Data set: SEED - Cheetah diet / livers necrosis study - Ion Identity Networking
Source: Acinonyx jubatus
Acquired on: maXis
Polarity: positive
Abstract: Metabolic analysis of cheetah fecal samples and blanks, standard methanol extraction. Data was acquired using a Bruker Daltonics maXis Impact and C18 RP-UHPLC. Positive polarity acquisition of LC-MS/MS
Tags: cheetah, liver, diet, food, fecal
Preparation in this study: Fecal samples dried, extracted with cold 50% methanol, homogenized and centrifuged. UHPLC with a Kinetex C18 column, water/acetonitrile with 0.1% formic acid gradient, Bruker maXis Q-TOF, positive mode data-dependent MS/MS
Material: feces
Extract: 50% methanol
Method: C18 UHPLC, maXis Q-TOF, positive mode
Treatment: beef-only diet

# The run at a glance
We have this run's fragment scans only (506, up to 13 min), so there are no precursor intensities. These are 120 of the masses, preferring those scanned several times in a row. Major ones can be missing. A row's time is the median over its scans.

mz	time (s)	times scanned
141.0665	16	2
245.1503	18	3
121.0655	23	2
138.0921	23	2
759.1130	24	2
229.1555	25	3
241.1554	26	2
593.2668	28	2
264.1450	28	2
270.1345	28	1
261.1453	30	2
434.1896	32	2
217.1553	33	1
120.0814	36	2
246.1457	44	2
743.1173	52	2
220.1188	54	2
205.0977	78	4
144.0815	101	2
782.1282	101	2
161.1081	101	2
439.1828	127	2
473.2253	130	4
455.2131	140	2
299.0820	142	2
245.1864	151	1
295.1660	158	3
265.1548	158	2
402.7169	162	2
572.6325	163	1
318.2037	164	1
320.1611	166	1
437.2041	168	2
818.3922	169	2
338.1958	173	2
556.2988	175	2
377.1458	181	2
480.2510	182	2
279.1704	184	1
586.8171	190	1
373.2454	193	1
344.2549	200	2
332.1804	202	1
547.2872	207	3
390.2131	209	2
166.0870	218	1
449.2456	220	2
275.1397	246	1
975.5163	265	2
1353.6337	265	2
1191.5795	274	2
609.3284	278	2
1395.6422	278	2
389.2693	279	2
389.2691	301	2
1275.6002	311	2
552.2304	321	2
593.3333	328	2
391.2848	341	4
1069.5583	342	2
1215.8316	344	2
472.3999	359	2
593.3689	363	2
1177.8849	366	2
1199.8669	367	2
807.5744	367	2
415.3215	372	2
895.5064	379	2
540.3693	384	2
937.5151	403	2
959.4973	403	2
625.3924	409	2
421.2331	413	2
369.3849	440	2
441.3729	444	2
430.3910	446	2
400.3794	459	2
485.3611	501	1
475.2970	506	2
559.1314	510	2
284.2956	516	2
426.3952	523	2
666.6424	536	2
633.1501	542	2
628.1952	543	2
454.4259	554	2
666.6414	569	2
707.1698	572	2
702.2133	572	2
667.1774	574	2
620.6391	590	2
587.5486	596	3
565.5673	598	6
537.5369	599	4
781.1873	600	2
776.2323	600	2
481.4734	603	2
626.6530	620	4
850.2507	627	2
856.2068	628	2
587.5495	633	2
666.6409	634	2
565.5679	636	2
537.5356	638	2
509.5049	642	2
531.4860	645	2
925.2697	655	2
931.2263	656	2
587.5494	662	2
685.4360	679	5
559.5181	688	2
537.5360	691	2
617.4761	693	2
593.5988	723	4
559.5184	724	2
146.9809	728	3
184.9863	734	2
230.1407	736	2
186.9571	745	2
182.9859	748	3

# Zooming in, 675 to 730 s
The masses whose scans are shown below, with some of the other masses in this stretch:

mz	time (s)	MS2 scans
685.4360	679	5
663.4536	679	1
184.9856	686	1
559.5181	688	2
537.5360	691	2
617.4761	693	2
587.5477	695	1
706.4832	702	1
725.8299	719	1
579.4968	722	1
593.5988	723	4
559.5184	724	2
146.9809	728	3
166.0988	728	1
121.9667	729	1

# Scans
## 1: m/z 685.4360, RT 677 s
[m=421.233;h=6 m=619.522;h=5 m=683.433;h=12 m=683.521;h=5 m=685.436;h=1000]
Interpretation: Composition C42H63NaO4P+; not identified further. This ion alone may not settle the call.

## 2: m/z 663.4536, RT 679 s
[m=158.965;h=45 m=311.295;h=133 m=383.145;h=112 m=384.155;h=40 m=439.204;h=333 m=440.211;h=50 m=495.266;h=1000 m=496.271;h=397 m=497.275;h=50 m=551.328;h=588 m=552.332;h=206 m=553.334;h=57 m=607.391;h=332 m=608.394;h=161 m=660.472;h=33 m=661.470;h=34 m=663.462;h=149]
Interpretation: Level 2: Tris(2,4-di-tert-butylphenyl)phosphate | C42H63O4P | [M+H]+ | CC(C)(C)c1ccc(OP(=O)(Oc2ccc(C(C)(C)C)cc2C(C)(C)C)Oc2ccc(C(C)(C)C)cc2C(C)(C)C)c(C(C)(C)C)c1.
Peaks: 439.204 = C26H32O4P+ | 495.266 = C30H40O4P+ | 551.328 = C34H48O4P+ | 607.391 = C38H56O4P+ | 663.462 = precursor

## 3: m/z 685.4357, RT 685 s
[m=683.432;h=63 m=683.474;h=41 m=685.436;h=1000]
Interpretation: Comes out with scan 2, and together they fit one molecule, C42H63O4P, as [M+H]+ there and [M+Na]+ here. The ion is then C42H63NaO4P+.

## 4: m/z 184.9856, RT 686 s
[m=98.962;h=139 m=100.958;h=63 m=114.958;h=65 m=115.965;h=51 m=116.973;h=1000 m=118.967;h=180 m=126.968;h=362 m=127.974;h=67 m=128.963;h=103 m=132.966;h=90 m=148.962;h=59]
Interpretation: Likely inorganic or metal-containing ion.

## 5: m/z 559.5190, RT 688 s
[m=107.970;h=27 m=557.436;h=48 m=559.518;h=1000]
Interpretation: Likely inorganic or metal-containing ion. This scan alone may not settle the call.

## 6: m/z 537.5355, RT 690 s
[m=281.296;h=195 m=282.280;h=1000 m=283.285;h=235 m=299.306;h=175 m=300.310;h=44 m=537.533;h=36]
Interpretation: [M+H]+ of C34H68N2O2; a weak lead is N-[2-(hexadecanoylamino)ethyl]hexadecanamide, CCCCCCCCCCCCCCCC(=O)NCCNC(=O)CCCCCCCCCCCCCCC or something close to it. Class: Fatty Acyls.
Peaks: 281.296 = C18H37N2+ | 282.280 = C18H36NO+ | 299.306 = C18H39N2O+ | 537.533 = precursor

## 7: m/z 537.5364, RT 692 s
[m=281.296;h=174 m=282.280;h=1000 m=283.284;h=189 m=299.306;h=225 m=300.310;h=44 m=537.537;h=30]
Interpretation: [M+H]+ of C34H68N2O2; a weak lead is N-[2-(hexadecanoylamino)ethyl]hexadecanamide, CCCCCCCCCCCCCCCC(=O)NCCNC(=O)CCCCCCCCCCCCCCC or something close to it.
Peaks: 281.296 = C18H37N2+ | 282.280 = C18H36NO+ | 299.306 = C18H39N2O+ | 537.537 = precursor

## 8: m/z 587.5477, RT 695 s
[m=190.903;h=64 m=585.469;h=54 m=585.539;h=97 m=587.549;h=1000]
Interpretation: Likely inorganic or metal-containing ion. This scan alone may not settle the call.

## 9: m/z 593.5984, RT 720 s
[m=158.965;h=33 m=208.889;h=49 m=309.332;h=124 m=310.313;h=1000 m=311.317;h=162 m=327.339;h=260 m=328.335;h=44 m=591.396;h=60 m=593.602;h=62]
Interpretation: [M+H]+ of C38H76N2O2; probably CCCCCCCCCCCCCCCCCC(=O)NCCNC(=O)CCCCCCCCCCCCCCCCC or a near isomer. Class: Fatty Acyls.
Peaks: 310.313 = C20H40NO+ | 327.339 = C20H43N2O+ | 593.602 = precursor

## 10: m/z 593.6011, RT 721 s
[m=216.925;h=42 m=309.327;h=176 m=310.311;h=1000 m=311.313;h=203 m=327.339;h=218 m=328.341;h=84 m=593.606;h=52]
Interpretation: [M+H]+ of C38H76N2O2; probably CCCCCCCCCCCCCCCCCC(=O)NCCNC(=O)CCCCCCCCCCCCCCCCC or a near isomer. Class: Fatty Acyls.
Peaks: 309.327 = C20H41N2+ | 310.311 = C20H40NO+ | 327.339 = C20H43N2O+ | 593.606 = precursor

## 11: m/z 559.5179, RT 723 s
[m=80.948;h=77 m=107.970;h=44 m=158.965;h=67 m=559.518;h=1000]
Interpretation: Likely inorganic or metal-containing ion. This scan alone may not settle the call.

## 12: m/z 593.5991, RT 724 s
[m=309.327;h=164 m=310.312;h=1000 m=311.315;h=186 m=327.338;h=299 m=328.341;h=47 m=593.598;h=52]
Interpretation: [M+H]+ of C38H76N2O2; probably CCCCCCCCCCCCCCCCCC(=O)NCCNC(=O)CCCCCCCCCCCCCCCCC or a near isomer.
Peaks: 309.327 = C20H41N2+ | 310.312 = C20H40NO+ | 327.338 = C20H43N2O+ | 593.598 = precursor

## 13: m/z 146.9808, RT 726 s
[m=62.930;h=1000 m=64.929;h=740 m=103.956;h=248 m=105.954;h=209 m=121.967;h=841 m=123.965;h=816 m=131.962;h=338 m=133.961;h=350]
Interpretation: Likely inorganic or metal-containing ion.

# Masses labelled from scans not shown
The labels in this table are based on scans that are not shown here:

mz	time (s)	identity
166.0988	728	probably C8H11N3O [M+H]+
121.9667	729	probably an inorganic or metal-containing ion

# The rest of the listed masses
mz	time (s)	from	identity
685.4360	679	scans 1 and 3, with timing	probably [M+Na]+ of the molecule that gives 663.4536 (putatively Tris(2,4-di-tert-butylphenyl)phosphate), usually a lab contaminant
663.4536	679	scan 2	putatively Tris(2,4-di-tert-butylphenyl)phosphate, C42H63O4P [M+H]+, usually a lab contaminant
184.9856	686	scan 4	probably an inorganic or metal-containing ion
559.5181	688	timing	probably [M+Na]+ of the molecule that gives 537.5360 (tentatively N-[2-(hexadecanoylamino)ethyl]hexadecanamide or an isomer), usually a lab contaminant
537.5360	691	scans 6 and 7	tentatively N-[2-(hexadecanoylamino)ethyl]hexadecanamide or an isomer, C34H68N2O2 [M+H]+, usually a lab contaminant
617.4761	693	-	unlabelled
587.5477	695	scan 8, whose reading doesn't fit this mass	unlabelled
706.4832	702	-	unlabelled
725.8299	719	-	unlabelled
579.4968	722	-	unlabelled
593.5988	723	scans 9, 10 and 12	likely CCCCCCCCCCCCCCCCCC(=O)NCCNC(=O)CCCCCCCCCCCCCCCCC or an isomer, C38H76N2O2 [M+H]+, usually a lab contaminant
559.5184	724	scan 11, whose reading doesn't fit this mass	unlabelled
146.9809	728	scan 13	probably an inorganic or metal-containing ion

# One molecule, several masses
- At 679 s, 2 masses probably come from one molecule, putatively Tris(2,4-di-tert-butylphenyl)phosphate (C42H63O4P), usually a lab contaminant: 663.4536 [M+H]+ and 685.4360 [M+Na]+.
- At 691 s, 2 masses probably come from one molecule, tentatively N-[2-(hexadecanoylamino)ethyl]hexadecanamide or an isomer (C34H68N2O2), usually a lab contaminant: 537.5360 [M+H]+ and 559.5181 [M+Na]+.